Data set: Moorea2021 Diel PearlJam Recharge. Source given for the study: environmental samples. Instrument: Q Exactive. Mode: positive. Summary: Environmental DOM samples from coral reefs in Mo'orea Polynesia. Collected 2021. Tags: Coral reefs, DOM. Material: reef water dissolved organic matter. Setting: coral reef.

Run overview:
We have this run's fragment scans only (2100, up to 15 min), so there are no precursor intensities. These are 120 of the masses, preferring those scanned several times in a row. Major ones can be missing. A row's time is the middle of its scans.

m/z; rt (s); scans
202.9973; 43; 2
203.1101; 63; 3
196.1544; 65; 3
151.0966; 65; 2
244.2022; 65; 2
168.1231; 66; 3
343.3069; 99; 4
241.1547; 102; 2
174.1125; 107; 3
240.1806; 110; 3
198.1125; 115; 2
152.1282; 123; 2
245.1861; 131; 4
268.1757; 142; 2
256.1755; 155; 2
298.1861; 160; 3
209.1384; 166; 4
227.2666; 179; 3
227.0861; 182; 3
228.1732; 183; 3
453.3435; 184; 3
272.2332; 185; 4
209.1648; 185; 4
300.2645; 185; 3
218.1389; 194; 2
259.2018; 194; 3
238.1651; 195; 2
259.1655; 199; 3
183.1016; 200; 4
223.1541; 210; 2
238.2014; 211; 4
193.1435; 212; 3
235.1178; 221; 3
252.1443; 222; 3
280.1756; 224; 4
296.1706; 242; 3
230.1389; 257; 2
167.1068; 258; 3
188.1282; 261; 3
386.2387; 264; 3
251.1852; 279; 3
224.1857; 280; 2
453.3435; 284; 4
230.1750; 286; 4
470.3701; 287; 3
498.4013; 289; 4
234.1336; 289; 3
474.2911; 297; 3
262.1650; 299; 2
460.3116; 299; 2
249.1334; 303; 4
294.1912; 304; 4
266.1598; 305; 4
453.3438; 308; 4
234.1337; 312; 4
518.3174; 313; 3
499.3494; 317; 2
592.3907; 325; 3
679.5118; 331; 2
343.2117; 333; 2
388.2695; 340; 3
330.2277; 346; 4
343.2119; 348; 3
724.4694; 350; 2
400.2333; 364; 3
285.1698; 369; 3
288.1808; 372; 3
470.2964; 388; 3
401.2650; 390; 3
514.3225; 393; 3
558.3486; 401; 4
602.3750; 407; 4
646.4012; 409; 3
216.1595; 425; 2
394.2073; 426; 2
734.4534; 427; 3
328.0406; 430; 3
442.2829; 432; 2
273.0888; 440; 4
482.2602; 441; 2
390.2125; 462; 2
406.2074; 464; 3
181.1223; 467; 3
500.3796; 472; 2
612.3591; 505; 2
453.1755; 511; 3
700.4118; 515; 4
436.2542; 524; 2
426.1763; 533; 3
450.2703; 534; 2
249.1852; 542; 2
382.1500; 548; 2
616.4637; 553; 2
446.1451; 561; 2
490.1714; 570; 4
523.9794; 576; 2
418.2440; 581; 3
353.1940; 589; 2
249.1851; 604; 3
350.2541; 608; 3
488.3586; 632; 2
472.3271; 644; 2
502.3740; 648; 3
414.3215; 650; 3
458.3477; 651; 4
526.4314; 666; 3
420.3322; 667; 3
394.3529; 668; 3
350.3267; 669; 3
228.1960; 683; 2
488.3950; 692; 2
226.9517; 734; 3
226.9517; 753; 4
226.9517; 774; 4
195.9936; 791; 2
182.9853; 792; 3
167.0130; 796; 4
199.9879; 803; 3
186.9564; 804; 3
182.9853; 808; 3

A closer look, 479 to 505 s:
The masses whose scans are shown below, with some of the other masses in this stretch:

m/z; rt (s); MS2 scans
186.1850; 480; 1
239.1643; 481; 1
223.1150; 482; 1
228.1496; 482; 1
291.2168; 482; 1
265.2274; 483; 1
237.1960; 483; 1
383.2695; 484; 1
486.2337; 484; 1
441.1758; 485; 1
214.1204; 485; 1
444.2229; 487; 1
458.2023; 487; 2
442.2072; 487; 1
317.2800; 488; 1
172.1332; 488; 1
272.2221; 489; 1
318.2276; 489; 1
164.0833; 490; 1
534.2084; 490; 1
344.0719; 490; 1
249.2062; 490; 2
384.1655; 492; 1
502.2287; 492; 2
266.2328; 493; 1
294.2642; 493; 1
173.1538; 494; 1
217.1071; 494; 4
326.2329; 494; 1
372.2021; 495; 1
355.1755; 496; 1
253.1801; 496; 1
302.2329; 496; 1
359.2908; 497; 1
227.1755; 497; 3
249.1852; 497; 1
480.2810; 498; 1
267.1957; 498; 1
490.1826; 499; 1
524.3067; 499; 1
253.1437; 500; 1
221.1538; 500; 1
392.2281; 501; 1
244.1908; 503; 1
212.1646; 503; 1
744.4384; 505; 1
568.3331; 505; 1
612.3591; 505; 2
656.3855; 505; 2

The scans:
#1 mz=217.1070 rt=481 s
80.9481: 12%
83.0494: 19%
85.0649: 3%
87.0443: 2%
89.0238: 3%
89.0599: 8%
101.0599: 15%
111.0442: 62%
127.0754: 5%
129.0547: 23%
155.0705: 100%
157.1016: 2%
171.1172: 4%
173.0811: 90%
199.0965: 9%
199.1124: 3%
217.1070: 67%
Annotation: Ion formula C10H17O5+; adduct and structure open.
Peaks:
  217.1070 C10H17O5+ (precursor)
  199.0965 C10H15O4+ (H2O lost)
  173.0811 C8H13O4+ (C2H4O lost)
  155.0705 C8H11O3+ (C2H6O2 lost)
  129.0547 C6H9O3+ (C4H8O2 lost)
  127.0754 C7H11O2+ (C3H6O3 lost)
  111.0442 C6H7O2+
  101.0599 C5H9O2+
  89.0599 C4H9O2+
  83.0494 C5H7O+

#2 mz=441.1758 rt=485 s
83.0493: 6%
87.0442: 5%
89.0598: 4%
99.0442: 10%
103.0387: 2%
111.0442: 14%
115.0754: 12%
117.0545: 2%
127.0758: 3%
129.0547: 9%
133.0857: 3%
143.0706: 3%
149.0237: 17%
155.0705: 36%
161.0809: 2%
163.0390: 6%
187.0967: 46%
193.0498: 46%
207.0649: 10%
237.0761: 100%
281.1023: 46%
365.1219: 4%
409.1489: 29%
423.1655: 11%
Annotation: Ion C21H29O10+, likely [M+H]+ of C21H28O10; structure open.
Peaks:
  423.1655 C21H27O9+ (H2O lost)
  409.1489 C20H25O9+ (CH4O lost)
  281.1023 C14H17O6+
  237.0761 C12H13O5+
  207.0649 C11H11O4+
  193.0498 C10H9O4+
  187.0967 C9H15O4+
  163.0390 C9H7O3+
  155.0705 C8H11O3+
  149.0237 C8H5O3+
  129.0547 C6H9O3+
  115.0754 C6H11O2+
  111.0442 C6H7O2+
  99.0442 C5H7O2+
  89.0598 C4H9O2+
  87.0442 C4H7O2+
  83.0493 C5H7O+

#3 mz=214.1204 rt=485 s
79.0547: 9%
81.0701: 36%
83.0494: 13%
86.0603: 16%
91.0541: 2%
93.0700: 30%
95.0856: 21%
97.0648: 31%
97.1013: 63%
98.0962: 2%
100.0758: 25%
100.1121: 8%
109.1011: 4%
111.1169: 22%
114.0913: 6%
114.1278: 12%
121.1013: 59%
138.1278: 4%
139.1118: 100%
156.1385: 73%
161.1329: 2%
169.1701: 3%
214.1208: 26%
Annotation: Ion formula probably C12H17NNaO+. This scan alone may not settle the call.
Peaks:
  214.1208 C12H17NNaO+ (precursor)
  139.1118 C9H15O+ (C3H2NNa lost)
  121.1013 C9H13+ (C3H4NNaO lost)
  114.0913 C6H12NO+
  111.1169 C8H15+
  109.1011 C8H13+
  100.1121 C6H14N+
  100.0758 C5H10NO+
  97.1013 C7H13+
  97.0648 C6H9O+
  95.0856 C7H11+
  93.0700 C7H9+
  86.0603 C4H8NO+
  83.0494 C5H7O+
  81.0701 C6H9+
  79.0547 C6H7+

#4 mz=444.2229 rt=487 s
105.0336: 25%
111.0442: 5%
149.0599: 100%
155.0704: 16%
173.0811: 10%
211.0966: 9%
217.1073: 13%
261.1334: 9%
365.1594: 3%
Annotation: Ion C21H34NO9+, likely [M+NH4]+ of C21H30O9; structure open. Class: Benzene and substituted derivatives.
Candidates for C21H30O9 [M+NH4]+, with the chance of each:
  O=C(CCCCC(=O)OCCOCCOC(=O)c1ccccc1)OCCOCCO (in silico), p=0.13
  O=C(O)CCCCC(=O)OCCOCCOCCOCCOC(=O)c1ccccc1, p=0.08
  not listed, p=0.79
Peaks:
  261.1334 C12H21O6+
  217.1073 C10H17O5+
  211.0966 C11H15O4+
  173.0811 C8H13O4+
  155.0704 C8H11O3+
  149.0599 C9H9O2+
  111.0442 C6H7O2+
  105.0336 C7H5O+

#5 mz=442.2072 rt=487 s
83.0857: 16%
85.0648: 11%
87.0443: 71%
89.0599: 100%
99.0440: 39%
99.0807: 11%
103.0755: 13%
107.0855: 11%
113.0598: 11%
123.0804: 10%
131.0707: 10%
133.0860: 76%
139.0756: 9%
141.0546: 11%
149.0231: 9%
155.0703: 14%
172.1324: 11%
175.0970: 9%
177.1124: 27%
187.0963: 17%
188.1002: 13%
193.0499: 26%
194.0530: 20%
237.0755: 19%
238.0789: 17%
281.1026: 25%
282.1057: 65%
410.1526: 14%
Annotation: Ion formula probably C21H32NO9+.
Peaks:
  281.1026 C14H17O6+
  238.0789 C19H10+•
  237.0755 C12H13O5+
  193.0499 C10H9O4+
  187.0963 C9H15O4+
  177.1124 C8H17O4+
  175.0970 C8H15O4+
  155.0703 C8H11O3+
  149.0231 C8H5O3+
  141.0546 C7H9O3+
  139.0756 C8H11O2+
  133.0860 C6H13O3+
  131.0707 C6H11O3+
  123.0804 C8H11O+
  113.0598 C6H9O2+
  107.0855 C8H11+
  103.0755 C5H11O2+
  99.0807 C6H11O+
  99.0440 C5H7O2+
  89.0599 C4H9O2+
  87.0443 C4H7O2+
  85.0648 C5H9O+
  83.0857 C6H11+

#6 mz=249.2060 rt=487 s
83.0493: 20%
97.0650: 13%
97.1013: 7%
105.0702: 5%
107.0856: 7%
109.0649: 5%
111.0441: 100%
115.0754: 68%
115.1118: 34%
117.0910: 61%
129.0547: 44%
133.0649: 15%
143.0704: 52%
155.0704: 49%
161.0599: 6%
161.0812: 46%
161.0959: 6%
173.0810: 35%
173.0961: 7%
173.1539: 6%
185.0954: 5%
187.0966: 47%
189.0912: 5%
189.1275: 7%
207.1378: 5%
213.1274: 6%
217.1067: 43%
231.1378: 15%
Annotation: Ion C13H29O4+, likely [M+H]+ of C13H28O4; structure open.

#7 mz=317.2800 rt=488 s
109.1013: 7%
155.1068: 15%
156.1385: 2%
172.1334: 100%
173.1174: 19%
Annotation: Ion formula probably C17H37N2O3+. Another ion of the same compound would help confirm this.
Peaks:
  173.1174 C9H17O3+
  172.1334 C9H18NO2+
  155.1068 C9H15O2+
  109.1013 C8H13+

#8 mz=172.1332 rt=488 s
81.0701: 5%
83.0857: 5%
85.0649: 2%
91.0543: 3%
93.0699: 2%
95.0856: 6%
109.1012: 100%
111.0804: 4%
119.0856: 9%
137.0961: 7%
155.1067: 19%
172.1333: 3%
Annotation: Ion formula C9H18NO2+; adduct and structure open.
Peaks:
  172.1333 C9H18NO2+ (precursor)
  155.1067 C9H15O2+ (NH3 lost)
  137.0961 C9H13O+ (H2O + NH3 lost)
  119.0856 C9H11+ (2 H2O + NH3 lost)
  111.0804 C7H11O+ (C2H7NO lost)
  109.1012 C8H13+ (CH5NO2 lost)
  95.0856 C7H11+ (C2H7NO2 lost)
  83.0857 C6H11+ (C3H7NO2 lost)
  81.0701 C6H9+ (C3H9NO2 lost)

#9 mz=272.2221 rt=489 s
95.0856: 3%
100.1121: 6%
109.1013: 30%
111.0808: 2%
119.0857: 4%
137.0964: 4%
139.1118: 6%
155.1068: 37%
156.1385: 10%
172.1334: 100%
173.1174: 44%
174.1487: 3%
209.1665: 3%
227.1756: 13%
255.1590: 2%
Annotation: Ion formula C15H30NO3+; adduct and structure open.
Peaks:
  173.1174 C9H17O3+ (C6H13N lost)
  172.1334 C9H18NO2+
  156.1385 C9H18NO+
  155.1068 C9H15O2+
  139.1118 C9H15O+
  109.1013 C8H13+

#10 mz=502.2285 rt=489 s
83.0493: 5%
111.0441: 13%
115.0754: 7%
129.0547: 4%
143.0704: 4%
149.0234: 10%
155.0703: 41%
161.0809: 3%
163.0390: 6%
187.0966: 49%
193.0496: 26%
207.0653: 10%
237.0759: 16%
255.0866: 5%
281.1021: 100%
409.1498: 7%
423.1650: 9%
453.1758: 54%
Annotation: Ion C23H36NO11+, likely [M+NH4]+ of C23H32O11; structure open. Class: Carboxylic acids and derivatives.
Peaks:
  453.1758 C22H29O10+
  423.1650 C21H27O9+
  409.1498 C20H25O9+
  281.1021 C14H17O6+
  255.0866 C12H15O6+
  237.0759 C12H13O5+
  207.0653 C11H11O4+
  193.0496 C10H9O4+
  187.0966 C9H15O4+
  163.0390 C9H7O3+
  155.0703 C8H11O3+
  149.0234 C8H5O3+
  143.0704 C7H11O3+
  129.0547 C6H9O3+
  115.0754 C6H11O2+
  111.0441 C6H7O2+
  83.0493 C5H7O+

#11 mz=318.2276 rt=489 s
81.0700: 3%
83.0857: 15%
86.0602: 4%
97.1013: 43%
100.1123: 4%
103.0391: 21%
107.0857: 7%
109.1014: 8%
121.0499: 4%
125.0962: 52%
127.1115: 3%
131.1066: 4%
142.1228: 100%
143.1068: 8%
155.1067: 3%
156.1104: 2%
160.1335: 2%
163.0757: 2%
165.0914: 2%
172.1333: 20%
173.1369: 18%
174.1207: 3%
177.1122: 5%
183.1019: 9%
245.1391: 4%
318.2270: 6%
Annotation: Ion formula probably C16H32NO5+.
Peaks:
  318.2270 C16H32NO5+ (precursor)
  245.1391 C12H21O5+ (C4H11N lost)
  177.1122 C8H17O4+
  172.1333 C9H18NO2+
  143.1068 C8H15O2+
  142.1228 C8H16NO+
  125.0962 C8H13O+
  109.1014 C8H13+
  107.0857 C8H11+
  103.0391 C4H7O3+
  97.1013 C7H13+
  83.0857 C6H11+

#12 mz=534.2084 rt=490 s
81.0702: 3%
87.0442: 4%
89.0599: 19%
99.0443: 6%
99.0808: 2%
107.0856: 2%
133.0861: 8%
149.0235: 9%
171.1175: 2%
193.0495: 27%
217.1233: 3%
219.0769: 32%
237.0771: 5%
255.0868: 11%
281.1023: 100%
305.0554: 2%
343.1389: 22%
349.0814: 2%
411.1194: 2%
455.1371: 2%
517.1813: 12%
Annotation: Ion formula probably C25H32N3O10+.
Peaks:
  517.1813 C25H29N2O10+ (NH3 lost)
  343.1389 C16H23O8+
  281.1023 C14H17O6+
  255.0868 C12H15O6+
  237.0771 C12H13O5+
  219.0769 C11H11N2O3+
  193.0495 C10H9O4+
  149.0235 C8H5O3+
  133.0861 C6H13O3+
  99.0443 C5H7O2+
  89.0599 C4H9O2+
  87.0442 C4H7O2+

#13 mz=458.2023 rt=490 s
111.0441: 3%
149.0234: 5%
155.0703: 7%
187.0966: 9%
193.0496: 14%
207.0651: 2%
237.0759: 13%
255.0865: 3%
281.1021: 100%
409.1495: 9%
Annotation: Appears at about the same time as scan 2, and together they fit one molecule, C21H28O10, as [M+H]+ there and [M+NH4]+ here. That would make the ion C21H32NO10+.
Peaks:
  409.1495 C20H25O9+
  281.1021 C14H17O6+
  237.0759 C12H13O5+
  193.0496 C10H9O4+
  187.0966 C9H15O4+
  155.0703 C8H11O3+
  149.0234 C8H5O3+

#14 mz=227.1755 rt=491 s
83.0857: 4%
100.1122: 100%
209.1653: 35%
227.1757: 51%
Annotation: Ion formula C12H23N2O2+; adduct and structure open.
Peaks:
  227.1757 C12H23N2O2+ (precursor)
  209.1653 C12H21N2O+ (H2O lost)
  100.1122 C6H14N+

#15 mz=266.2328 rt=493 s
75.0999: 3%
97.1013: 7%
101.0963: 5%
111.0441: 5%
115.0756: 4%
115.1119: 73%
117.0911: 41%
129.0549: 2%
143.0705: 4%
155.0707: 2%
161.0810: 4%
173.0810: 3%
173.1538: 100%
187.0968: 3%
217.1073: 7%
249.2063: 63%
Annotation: Elutes with scan 6, and the two masses fit one molecule, C13H28O4, as [M+H]+ there and [M+NH4]+ here. [M+NH4]+ of C13H28O4, probably Tri(propylene glycol) butyl ether, CCCCOCC(C)OCC(C)OCC(C)O.
Candidates for C13H28O4 [M+NH4]+, with the chance of each:
  Tri(propylene glycol) butyl ether, CCCCOCC(C)OCC(C)OCC(C)O, p=0.70
  3-[3-(3-butoxypropoxy)propoxy]propan-1-ol, CCCCOCCCOCCCOCCCO, p=0.08
  not listed, p=0.22
Peaks:
  249.2063 C13H29O4+ (NH3 lost)
  173.1538 C10H21O2+ from *C(C)COC(C)COCCCC
  117.0911 C6H13O2+ from *CC(C)OCC(C)O
  115.1119 C7H15O+ from *C(C)COCCCC
  101.0963 C6H13O+
  97.1013 C7H13+

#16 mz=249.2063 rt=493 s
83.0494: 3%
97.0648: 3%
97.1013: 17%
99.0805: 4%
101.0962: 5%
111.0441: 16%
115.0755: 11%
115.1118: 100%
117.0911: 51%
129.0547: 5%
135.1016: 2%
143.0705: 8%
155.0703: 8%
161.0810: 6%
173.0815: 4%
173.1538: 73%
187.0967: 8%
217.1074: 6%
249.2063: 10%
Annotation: Elutes with scan 15, and the two masses fit one molecule, C13H28O4, as [M+NH4]+ there and [M+H]+ here. The ion is then C13H29O4+.
Peaks:
  249.2063 C13H29O4+ (precursor)
  173.1538 C10H21O2+ (C3H8O2 lost)
  117.0911 C6H13O2+
  115.1118 C7H15O+
  115.0755 C6H11O2+
  101.0962 C6H13O+
  97.1013 C7H13+

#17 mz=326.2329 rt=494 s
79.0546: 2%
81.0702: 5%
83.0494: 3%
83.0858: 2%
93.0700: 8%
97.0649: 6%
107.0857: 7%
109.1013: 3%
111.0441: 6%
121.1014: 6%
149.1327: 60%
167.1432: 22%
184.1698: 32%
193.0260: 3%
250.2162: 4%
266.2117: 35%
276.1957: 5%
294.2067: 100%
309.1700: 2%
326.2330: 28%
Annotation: Level 3: related to FA 11:1 amide of valine, with +C2H2O (+42.0106 Da). So [M+H]+ of C18H31NO4. The link is tentative.
Peaks:
  326.2330 C18H32NO4+ (precursor)
  294.2067 C17H28NO3+ (CH4O lost)
  266.2117 C16H28NO2+ (C2H4O2 lost)
  167.1432 C11H19O+
  149.1327 C11H17+
  121.1014 C9H13+
  109.1013 C8H13+
  107.0857 C8H11+
  97.0649 C6H9O+
  93.0700 C7H9+
  83.0858 C6H11+
  81.0702 C6H9+
  79.0546 C6H7+

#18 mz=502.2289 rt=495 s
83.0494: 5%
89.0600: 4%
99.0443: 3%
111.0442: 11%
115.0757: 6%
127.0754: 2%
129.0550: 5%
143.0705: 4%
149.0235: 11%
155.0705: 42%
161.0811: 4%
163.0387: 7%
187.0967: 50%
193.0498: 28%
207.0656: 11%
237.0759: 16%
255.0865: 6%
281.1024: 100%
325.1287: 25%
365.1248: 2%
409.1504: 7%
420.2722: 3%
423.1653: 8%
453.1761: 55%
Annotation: Ion C23H36NO11+, likely [M+NH4]+ of C23H32O11; structure open. Class: Carboxylic acids and derivatives.
Peaks:
  453.1761 C22H29O10+
  423.1653 C21H27O9+
  409.1504 C20H25O9+
  325.1287 C16H21O7+
  281.1024 C14H17O6+
  255.0865 C12H15O6+
  237.0759 C12H13O5+
  207.0656 C11H11O4+
  193.0498 C10H9O4+
  187.0967 C9H15O4+
  163.0387 C9H7O3+
  161.0811 C7H13O4+
  155.0705 C8H11O3+
  149.0235 C8H5O3+
  143.0705 C7H11O3+
  129.0550 C6H9O3+
  115.0757 C6H11O2+
  111.0442 C6H7O2+
  89.0600 C4H9O2+
  83.0494 C5H7O+

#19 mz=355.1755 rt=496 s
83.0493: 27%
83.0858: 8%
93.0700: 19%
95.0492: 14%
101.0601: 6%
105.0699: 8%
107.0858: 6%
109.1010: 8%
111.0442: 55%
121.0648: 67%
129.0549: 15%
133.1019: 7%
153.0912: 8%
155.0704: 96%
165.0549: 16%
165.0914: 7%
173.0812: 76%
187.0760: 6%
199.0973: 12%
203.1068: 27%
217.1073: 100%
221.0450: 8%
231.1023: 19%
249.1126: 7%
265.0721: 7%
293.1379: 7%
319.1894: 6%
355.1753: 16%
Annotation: Ion C18H27O7+, likely [M+H]+ of C18H26O7; structure open.
Peaks:
  355.1753 C18H27O7+ (precursor)
  293.1379 C16H21O5+ (C2H6O2 lost)
  249.1126 C14H17O4+
  217.1073 C10H17O5+
  203.1068 C13H15O2+
  199.0973 C10H15O4+
  187.0760 C12H11O2+
  173.0812 C8H13O4+
  165.0914 C10H13O2+
  165.0549 C9H9O3+
  155.0704 C8H11O3+
  153.0912 C9H13O2+
  133.1019 C10H13+
  129.0549 C6H9O3+
  121.0648 C8H9O+
  111.0442 C6H7O2+
  109.1010 C8H13+
  107.0858 C8H11+
  105.0699 C8H9+
  101.0601 C5H9O2+
  95.0492 C6H7O+
  93.0700 C7H9+
  83.0858 C6H11+
  83.0493 C5H7O+

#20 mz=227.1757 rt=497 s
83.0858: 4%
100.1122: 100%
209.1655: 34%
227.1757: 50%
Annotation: Ion formula C12H23N2O2+; adduct and structure open.
Peaks:
  227.1757 C12H23N2O2+ (precursor)
  209.1655 C12H21N2O+ (H2O lost)
  100.1122 C6H14N+
  83.0858 C6H11+

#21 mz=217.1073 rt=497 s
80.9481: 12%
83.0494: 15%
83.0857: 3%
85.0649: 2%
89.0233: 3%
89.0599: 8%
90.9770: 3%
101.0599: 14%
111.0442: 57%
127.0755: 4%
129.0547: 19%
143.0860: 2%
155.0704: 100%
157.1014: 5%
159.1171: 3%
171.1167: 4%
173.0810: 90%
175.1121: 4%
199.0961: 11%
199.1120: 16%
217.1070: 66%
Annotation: Ion formula C10H17O5+; adduct and structure open.
Peaks:
  217.1070 C10H17O5+ (precursor)
  199.0961 C10H15O4+ (H2O lost)
  173.0810 C8H13O4+ (C2H4O lost)
  155.0704 C8H11O3+ (C2H6O2 lost)
  129.0547 C6H9O3+ (C4H8O2 lost)
  127.0755 C7H11O2+ (C3H6O3 lost)
  111.0442 C6H7O2+
  101.0599 C5H9O2+
  89.0599 C4H9O2+
  83.0494 C5H7O+

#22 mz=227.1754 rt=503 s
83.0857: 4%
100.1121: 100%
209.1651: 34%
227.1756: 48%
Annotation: Ion formula C12H23N2O2+; adduct and structure open.
Peaks:
  227.1756 C12H23N2O2+ (precursor)
  209.1651 C12H21N2O+ (H2O lost)
  100.1121 C6H14N+
  83.0857 C6H11+

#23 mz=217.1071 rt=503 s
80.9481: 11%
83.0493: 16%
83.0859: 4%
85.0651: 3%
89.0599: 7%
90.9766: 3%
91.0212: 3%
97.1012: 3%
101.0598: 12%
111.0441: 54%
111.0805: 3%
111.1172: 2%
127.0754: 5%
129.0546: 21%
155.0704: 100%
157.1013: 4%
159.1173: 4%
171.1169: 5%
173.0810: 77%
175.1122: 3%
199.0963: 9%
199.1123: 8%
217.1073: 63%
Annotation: Ion formula C10H17O5+; adduct and structure open.
Peaks:
  217.1073 C10H17O5+ (precursor)
  199.0963 C10H15O4+ (H2O lost)
  173.0810 C8H13O4+ (C2H4O lost)
  155.0704 C8H11O3+ (C2H6O2 lost)
  129.0546 C6H9O3+ (C4H8O2 lost)
  127.0754 C7H11O2+ (C3H6O3 lost)
  111.0441 C6H7O2+
  101.0598 C5H9O2+
  89.0599 C4H9O2+
  83.0493 C5H7O+

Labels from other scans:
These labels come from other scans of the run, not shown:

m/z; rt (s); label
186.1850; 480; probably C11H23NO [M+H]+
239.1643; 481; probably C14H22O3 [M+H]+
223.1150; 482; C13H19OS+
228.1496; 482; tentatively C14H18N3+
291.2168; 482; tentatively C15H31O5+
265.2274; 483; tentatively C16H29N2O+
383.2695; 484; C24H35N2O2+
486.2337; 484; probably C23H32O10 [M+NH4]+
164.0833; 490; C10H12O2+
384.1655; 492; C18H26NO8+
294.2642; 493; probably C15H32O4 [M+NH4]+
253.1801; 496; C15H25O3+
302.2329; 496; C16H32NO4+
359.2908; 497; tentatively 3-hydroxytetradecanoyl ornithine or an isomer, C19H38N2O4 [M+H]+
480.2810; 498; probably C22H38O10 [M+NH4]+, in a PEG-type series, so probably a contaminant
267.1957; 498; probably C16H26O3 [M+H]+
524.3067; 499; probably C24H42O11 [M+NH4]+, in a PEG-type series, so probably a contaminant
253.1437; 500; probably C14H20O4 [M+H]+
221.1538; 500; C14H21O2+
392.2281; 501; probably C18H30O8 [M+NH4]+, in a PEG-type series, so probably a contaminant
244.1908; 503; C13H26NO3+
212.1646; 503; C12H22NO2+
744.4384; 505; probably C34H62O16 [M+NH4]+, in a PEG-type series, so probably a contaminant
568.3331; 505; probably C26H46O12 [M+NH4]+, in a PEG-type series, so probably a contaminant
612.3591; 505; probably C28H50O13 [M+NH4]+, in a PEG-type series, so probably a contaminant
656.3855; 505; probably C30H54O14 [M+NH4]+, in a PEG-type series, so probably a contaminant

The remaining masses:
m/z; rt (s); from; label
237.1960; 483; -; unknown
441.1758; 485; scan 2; probably C21H28O10 [M+H]+
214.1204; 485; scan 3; tentatively C12H17NNaO+
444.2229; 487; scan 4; probably C21H30O9 [M+NH4]+
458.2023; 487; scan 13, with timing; probably [M+NH4]+ of the molecule that gives 441.1758 (C21H28O10)
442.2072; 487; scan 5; tentatively C21H32NO9+
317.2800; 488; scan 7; tentatively C17H37N2O3+
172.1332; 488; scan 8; C9H18NO2+
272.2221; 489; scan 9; C15H30NO3+
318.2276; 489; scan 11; tentatively C16H32NO5+
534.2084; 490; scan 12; tentatively C25H32N3O10+
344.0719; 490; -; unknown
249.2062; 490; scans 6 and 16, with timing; probably [M+H]+ of the molecule that gives 266.2328 (likely Tri(propylene glycol) butyl ether), usually a lab contaminant
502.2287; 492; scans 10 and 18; probably C23H32O11 [M+NH4]+
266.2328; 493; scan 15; likely Tri(propylene glycol) butyl ether, C13H28O4 [M+NH4]+, usually a lab contaminant
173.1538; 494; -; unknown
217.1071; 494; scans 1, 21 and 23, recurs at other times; C10H17O5+ (perhaps background, or a peak's tail)
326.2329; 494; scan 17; probably C18H31NO4 [M+H]+
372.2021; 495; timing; probably [M+NH4]+ of the molecule that gives 355.1755 (C18H26O7)
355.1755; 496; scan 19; probably C18H26O7 [M+H]+
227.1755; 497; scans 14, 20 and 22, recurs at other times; C12H23N2O2+ (perhaps background, or a peak's tail)
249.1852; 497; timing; probably [M+H-H2O]+ of the molecule that gives 267.1957 (C16H26O3)
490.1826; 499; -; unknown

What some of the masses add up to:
- At 485 s, 2 masses probably come from one molecule, C21H28O10: 441.1758 [M+H]+ and 458.2023 [M+NH4]+.
- At 493 s, 2 masses probably come from one molecule, likely Tri(propylene glycol) butyl ether (C13H28O4), usually a lab contaminant: 266.2328 [M+NH4]+ and 249.2062 [M+H]+.
- At 496 s, 2 masses probably come from one molecule, C18H26O7: 355.1755 [M+H]+ and 372.2021 [M+NH4]+.
- At 498 s, 2 masses probably come from one molecule, C16H26O3: 267.1957 [M+H]+ and 249.1852 [M+H-H2O]+.